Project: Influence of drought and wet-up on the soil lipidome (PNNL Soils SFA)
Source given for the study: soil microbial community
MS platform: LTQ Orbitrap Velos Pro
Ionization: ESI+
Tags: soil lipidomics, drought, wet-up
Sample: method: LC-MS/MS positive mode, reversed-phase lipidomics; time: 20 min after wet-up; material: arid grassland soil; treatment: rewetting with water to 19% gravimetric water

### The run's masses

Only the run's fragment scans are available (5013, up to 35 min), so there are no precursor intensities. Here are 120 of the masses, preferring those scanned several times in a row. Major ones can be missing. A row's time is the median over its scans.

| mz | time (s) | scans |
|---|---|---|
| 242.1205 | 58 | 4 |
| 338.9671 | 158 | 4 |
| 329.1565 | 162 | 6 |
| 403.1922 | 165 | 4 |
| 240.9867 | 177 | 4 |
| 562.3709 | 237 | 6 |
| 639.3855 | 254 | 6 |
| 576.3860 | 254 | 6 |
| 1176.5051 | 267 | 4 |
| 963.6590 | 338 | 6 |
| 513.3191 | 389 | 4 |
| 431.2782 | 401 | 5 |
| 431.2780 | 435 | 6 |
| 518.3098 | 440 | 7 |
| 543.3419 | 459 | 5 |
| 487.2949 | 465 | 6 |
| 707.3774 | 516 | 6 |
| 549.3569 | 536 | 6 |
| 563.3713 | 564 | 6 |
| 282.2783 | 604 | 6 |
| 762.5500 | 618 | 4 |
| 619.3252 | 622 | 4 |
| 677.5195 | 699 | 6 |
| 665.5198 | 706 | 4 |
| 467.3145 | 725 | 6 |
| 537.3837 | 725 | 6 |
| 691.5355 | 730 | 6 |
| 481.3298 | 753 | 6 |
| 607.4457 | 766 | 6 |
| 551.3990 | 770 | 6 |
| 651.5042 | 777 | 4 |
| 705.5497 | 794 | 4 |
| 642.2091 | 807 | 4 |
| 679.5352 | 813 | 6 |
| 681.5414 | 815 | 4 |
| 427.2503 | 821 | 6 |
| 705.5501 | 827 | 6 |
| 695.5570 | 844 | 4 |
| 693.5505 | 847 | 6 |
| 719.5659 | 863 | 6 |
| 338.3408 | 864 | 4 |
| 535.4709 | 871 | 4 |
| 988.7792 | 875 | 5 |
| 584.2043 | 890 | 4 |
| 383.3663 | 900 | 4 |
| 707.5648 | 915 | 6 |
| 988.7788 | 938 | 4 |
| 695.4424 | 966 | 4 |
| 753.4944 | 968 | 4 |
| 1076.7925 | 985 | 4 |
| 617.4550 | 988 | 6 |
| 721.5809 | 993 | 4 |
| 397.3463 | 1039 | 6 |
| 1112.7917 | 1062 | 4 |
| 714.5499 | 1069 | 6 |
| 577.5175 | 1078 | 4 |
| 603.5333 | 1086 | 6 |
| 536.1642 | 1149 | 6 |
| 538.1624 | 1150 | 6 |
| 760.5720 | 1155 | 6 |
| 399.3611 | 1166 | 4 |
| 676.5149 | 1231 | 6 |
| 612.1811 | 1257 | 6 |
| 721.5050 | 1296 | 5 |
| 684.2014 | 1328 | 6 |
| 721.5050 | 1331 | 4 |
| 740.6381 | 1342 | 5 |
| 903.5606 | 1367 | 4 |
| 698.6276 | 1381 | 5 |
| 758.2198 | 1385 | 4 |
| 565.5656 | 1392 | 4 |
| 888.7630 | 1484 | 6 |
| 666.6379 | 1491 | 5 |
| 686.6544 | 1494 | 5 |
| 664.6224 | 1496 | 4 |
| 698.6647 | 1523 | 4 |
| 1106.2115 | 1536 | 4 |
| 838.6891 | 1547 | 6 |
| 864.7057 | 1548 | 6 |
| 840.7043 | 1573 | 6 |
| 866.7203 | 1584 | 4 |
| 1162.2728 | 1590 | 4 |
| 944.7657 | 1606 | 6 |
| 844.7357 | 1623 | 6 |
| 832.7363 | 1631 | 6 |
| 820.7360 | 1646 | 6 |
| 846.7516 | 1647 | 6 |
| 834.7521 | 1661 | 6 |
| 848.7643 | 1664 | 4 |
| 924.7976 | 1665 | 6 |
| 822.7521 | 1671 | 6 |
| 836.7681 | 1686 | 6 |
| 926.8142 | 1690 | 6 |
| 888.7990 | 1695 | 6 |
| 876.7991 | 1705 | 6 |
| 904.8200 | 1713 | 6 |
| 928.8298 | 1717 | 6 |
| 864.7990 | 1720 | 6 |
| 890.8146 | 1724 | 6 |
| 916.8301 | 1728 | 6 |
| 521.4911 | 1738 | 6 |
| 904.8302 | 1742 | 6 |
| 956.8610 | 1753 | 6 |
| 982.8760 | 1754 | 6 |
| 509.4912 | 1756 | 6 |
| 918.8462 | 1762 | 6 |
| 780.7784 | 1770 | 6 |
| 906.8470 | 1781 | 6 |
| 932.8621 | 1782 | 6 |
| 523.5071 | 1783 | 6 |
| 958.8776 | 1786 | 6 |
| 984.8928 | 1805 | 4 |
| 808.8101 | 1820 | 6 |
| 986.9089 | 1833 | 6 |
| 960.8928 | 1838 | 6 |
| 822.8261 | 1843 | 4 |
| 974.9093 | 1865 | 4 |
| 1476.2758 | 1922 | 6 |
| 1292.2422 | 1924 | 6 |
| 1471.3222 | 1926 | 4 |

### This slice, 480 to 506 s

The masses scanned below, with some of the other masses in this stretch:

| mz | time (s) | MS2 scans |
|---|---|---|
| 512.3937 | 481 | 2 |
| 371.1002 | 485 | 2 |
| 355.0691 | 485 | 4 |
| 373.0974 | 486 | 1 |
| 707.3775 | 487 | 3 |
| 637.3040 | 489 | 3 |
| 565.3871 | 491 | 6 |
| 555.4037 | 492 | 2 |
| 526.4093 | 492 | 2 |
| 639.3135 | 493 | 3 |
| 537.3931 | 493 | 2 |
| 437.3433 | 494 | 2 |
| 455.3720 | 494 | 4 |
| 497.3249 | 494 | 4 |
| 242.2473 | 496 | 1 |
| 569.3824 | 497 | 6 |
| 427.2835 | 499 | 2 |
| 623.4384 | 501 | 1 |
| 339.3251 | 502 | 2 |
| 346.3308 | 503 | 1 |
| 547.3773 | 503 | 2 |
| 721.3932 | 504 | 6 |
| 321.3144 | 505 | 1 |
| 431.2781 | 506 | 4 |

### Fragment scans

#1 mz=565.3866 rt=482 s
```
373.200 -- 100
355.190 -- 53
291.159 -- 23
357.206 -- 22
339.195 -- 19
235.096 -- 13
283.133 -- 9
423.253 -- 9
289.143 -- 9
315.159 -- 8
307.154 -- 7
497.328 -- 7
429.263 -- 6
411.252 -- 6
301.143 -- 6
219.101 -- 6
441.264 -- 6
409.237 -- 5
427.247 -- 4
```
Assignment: Best ion formula, uncertain: C36H53O5+. Estimated probability 0.88.
Annotated peaks:
441.264: C27H37O5+
429.263: C26H37O5+
427.247: C26H35O5+
423.253: C27H35O4+
411.252: C26H35O4+
409.237: C26H33O4+
373.200: C22H29O5+
357.206: C22H29O4+
355.190: C22H27O4+
339.195: C22H27O3+
315.159: C19H23O4+
307.154: C17H23O5+
301.143: C18H21O4+
291.159: C17H23O4+
289.143: C17H21O4+
283.133: C18H19O3+
235.096: C13H15O4+
219.101: C13H15O3+

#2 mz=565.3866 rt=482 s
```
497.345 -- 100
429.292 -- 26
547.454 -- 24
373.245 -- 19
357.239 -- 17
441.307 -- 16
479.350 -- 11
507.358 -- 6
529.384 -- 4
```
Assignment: Best ion formula, uncertain: C36H53O5+. This scan alone may not settle the call.

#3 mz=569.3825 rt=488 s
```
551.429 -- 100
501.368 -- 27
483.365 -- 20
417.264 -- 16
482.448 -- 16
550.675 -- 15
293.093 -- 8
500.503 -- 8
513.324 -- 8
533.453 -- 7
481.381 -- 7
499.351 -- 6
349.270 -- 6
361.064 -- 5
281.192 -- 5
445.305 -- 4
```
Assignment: The ion is C35H53O6+. This scan alone may not settle the call. Much of the strong signal is not assigned to this ion.

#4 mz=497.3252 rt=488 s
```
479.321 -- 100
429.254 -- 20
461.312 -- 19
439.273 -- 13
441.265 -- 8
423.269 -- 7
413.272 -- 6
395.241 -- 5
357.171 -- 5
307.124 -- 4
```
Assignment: Best ion formula, uncertain: C31H45O5+. This scan alone may not settle the call.

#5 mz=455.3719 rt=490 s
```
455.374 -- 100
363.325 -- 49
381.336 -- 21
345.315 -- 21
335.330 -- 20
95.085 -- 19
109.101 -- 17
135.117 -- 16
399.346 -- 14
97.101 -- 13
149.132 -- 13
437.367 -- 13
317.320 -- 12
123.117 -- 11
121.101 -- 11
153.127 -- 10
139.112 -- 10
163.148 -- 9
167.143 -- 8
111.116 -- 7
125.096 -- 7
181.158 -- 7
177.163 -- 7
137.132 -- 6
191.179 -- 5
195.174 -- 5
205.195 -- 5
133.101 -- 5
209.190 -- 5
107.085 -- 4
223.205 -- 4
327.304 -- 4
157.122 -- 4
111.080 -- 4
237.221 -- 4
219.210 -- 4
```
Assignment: Best ion formula, uncertain: C27H51O5+. Estimated probability 0.86.
Annotated peaks:
455.374: C27H51O5+ (precursor)
399.346: C24H47O4+ (C3H4O lost)
381.336: C24H45O3+ (C3H6O2 lost)
363.325: C24H43O2+ (C3H8O3 lost)
345.315: C24H41O+
335.330: C23H43O+
327.304: C24H39+
317.320: C23H41+
237.221: C16H29O+
223.205: C15H27O+
219.210: C16H27+
209.190: C14H25O+
205.195: C15H25+
195.174: C13H23O+
191.179: C14H23+
181.158: C12H21O+
177.163: C13H21+
167.143: C11H19O+
163.148: C12H19+
157.122: C9H17O2+
153.127: C10H17O+
149.132: C11H17+
139.112: C9H15O+
137.132: C10H17+
135.117: C10H15+
133.101: C10H13+
125.096: C8H13O+
123.117: C9H15+
121.101: C9H13+
111.116: C8H15+
111.080: C7H11O+
109.101: C8H13+
107.085: C8H11+
97.101: C7H13+
95.085: C7H11+

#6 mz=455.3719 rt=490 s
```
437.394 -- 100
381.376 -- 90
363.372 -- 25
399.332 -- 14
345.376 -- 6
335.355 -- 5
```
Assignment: Best ion formula, uncertain: C27H51O5+. This scan alone may not settle the call. Much of the strong signal is not assigned to this ion.

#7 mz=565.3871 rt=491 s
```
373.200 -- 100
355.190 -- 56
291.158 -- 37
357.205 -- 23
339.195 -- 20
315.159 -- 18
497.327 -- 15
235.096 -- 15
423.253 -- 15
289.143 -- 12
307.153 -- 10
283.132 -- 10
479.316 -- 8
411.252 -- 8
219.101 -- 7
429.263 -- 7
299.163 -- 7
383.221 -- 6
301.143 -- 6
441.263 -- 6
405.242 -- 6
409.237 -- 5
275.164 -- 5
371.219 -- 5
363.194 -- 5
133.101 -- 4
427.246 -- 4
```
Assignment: Best ion formula, uncertain: C36H53O5+. Estimated probability 0.88.
Annotated peaks:
497.327: C31H45O5+ (C5H8 lost)
479.316: C31H43O4+ (C5H10O lost)
441.263: C27H37O5+
429.263: C26H37O5+
427.246: C26H35O5+
423.253: C27H35O4+
411.252: C26H35O4+
409.237: C26H33O4+
405.242: C27H33O3+
383.221: C24H31O4+
373.200: C22H29O5+
363.194: C24H27O3+
357.205: C22H29O4+
355.190: C22H27O4+
339.195: C22H27O3+
315.159: C19H23O4+
307.153: C17H23O5+
301.143: C18H21O4+
299.163: C19H23O3+
291.158: C17H23O4+
289.143: C17H21O4+
283.132: C18H19O3+
275.164: C17H23O3+
235.096: C13H15O4+
219.101: C13H15O3+
133.101: C10H13+

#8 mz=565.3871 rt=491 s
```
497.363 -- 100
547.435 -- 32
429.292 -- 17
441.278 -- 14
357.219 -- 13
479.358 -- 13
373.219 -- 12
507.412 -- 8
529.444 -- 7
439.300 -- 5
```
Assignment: Best ion formula, uncertain: C36H53O5+. This scan alone may not settle the call. Much of the strong signal is not assigned to this ion.

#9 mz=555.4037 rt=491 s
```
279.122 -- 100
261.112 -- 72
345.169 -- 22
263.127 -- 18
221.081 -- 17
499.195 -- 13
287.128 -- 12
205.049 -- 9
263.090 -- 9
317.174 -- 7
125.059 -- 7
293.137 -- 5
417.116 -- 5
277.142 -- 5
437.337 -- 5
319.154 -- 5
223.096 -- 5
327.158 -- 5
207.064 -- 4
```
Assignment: Best ion formula, uncertain: C35H55O5+. Estimated probability 0.53.
Annotated peaks:
345.169: C20H25O5+
327.158: C20H23O4+
319.154: C18H23O5+
317.174: C19H25O4+
293.137: C16H21O5+
287.128: C17H19O4+
279.122: C15H19O5+
277.142: C16H21O4+
263.127: C15H19O4+
263.090: C14H15O5+
261.112: C15H17O4+
223.096: C12H15O4+
221.081: C12H13O4+
207.064: C11H11O4+
205.049: C11H9O4+
125.059: C7H9O2+

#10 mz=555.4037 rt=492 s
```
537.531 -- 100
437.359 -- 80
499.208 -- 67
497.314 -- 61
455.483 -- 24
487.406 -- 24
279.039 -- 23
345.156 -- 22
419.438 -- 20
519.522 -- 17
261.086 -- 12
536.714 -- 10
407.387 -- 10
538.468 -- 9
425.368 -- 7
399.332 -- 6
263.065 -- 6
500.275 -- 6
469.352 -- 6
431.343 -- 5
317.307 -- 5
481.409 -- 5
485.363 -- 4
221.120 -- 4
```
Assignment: Best ion formula, uncertain: C35H55O5+. Another ion of the same compound would help confirm this. Much of the strong signal is not assigned to this ion.

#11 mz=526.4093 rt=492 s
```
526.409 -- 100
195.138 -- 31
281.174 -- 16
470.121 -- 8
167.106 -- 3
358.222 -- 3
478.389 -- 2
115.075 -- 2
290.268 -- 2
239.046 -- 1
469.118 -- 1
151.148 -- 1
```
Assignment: Best ion formula, uncertain: C30H56NO6+. Estimated probability 0.66.
Annotated peaks:
526.409: C30H56NO6+ (precursor)
478.389: C29H52NO4+ (CH4O2 lost)
358.222: C18H32NO6+
290.268: C16H36NO3+
281.174: C16H25O4+
195.138: C12H19O2+
167.106: C10H15O2+
151.148: C11H19+
115.075: C6H11O2+

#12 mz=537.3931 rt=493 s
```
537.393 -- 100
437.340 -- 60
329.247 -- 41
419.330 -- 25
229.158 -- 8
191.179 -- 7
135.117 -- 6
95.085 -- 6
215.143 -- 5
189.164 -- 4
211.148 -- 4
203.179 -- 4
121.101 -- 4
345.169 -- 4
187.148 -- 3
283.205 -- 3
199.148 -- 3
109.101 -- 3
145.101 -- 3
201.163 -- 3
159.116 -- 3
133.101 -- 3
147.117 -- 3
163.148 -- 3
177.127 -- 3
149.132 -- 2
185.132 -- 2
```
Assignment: C35H53O4+; most likely C35H56O6 as [M+H-2H2O]+. No structure assigned. Estimated probability 0.71.
Annotated peaks:
537.393: C35H53O4+ (precursor)
437.340: C30H45O2+
419.330: C30H43O+
329.247: C22H33O2+
283.205: C20H27O+
229.158: C16H21O+
215.143: C15H19O+
211.148: C16H19+
203.179: C15H23+
201.163: C15H21+
199.148: C15H19+
191.179: C14H23+
189.164: C14H21+
187.148: C14H19+
185.132: C14H17+
177.127: C12H17O+
163.148: C12H19+
159.116: C12H15+
149.132: C11H17+
147.117: C11H15+
145.101: C11H13+
135.117: C10H15+
133.101: C10H13+
121.101: C9H13+
109.101: C8H13+
95.085: C7H11+

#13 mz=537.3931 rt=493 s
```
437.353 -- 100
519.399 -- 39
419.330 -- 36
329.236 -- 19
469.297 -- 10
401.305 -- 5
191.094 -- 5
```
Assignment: The ion is C35H53O4+. This scan alone may not settle the call. Much of the strong signal is not assigned to this ion.

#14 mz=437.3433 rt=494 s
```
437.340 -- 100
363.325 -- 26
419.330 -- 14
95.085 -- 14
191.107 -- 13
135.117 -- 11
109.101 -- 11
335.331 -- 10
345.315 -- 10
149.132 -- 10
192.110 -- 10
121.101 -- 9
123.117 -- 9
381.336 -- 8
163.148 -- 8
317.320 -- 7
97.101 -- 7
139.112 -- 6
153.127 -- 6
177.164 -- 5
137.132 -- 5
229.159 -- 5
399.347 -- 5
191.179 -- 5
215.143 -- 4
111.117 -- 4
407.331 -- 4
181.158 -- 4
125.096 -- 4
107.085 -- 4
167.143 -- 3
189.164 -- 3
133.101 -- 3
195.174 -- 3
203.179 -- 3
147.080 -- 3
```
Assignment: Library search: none. No formula scored well. Low-mass fragments fit 167.143 C11H19O+, 163.148 C12H19+, 153.127 C10H17O+, 149.132 C11H17+, 139.112 C9H15O+, 137.132 C10H17+, 135.117 C10H15+, 133.101 C10H13+, 125.096 C8H13O+, 123.117 C9H15+, 121.101 C9H13+, 111.117 C8H15+, 109.101 C8H13+, 107.085 C8H11+, 97.101 C7H13+, 95.085 C7H11+.

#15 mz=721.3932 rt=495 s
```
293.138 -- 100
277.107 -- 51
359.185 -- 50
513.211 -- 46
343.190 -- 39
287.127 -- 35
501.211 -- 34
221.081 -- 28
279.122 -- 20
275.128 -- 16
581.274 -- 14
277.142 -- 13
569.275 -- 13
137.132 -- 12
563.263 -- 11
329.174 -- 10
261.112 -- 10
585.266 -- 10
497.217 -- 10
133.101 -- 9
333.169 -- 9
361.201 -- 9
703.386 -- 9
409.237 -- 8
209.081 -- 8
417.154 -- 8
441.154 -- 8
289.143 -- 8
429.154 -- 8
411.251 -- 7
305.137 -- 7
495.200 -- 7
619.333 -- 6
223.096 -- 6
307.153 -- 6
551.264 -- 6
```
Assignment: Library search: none. Formula candidates: C42H57O10+ 0.77. The first would be C42H56O10 as [M+H]+. Assuming C42H57O10+: assigned ions: 585.266 C32H41O10+, 581.274 C33H41O9+, 569.275 C32H41O9+, 563.263 C33H39O8+, 551.264 C32H39O8+, 513.211 C28H33O9+, 501.211 C27H33O9+, 497.217 C28H33O8+, 495.200 C28H31O8+, 441.154 C24H25O8+, 429.154 C23H25O8+, 417.154 C22H25O8+, 411.251 C26H35O4+, 409.237 C26H33O4+, 361.201 C21H29O5+, 359.185 C21H27O5+, 343.190 C21H27O4+, 333.169 C19H25O5+, 329.174 C20H25O4+, 307.153 C17H23O5+, 305.137 C17H21O5+, 293.138 C16H21O5+, 289.143 C17H21O4+, 287.127 C17H19O4+, 279.122 C15H19O5+, 277.142 C16H21O4+, 277.107 C15H17O5+, 275.128 C16H19O4+, 261.112 C15H17O4+, 223.096 C12H15O4+, 221.081 C12H13O4+, 209.081 C11H13O4+, 137.132 C10H17+, 133.101 C10H13+.

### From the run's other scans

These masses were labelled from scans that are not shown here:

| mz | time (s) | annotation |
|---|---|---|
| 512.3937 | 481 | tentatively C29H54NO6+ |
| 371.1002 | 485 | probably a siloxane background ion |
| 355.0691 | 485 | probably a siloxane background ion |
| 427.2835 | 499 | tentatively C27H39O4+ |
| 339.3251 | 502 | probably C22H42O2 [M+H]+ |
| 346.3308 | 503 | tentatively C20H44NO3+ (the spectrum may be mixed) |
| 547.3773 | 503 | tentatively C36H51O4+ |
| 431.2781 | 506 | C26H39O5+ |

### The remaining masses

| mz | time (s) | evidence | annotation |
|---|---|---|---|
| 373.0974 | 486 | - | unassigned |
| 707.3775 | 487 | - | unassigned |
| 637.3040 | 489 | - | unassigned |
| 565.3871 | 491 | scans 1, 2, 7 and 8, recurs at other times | tentatively C36H53O5+ (perhaps background, or a peak's tail) |
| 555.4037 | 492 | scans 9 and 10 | tentatively C35H55O5+ |
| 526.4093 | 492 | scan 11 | tentatively C30H56NO6+ |
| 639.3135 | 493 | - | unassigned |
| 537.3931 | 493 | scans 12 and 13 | probably C35H56O6 [M+H-2H2O]+ |
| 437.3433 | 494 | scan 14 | unassigned |
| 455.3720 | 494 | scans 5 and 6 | tentatively C27H51O5+ |
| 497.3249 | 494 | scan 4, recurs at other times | tentatively C31H45O5+ (perhaps background, or a peak's tail) |
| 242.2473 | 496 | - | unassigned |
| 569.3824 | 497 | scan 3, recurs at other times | probably C35H53O6+ (the spectrum may be mixed) (perhaps background, or a peak's tail) |
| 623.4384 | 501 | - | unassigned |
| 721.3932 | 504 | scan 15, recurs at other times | unassigned (perhaps background, or a peak's tail) |
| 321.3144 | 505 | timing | probably [M+H-H2O]+ of the molecule that gives 339.3251 (C22H42O2) |

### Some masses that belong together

- At 502 s, 2 masses probably come from one molecule, C22H42O2: 339.3251 [M+H]+ and 321.3144 [M+H-H2O]+.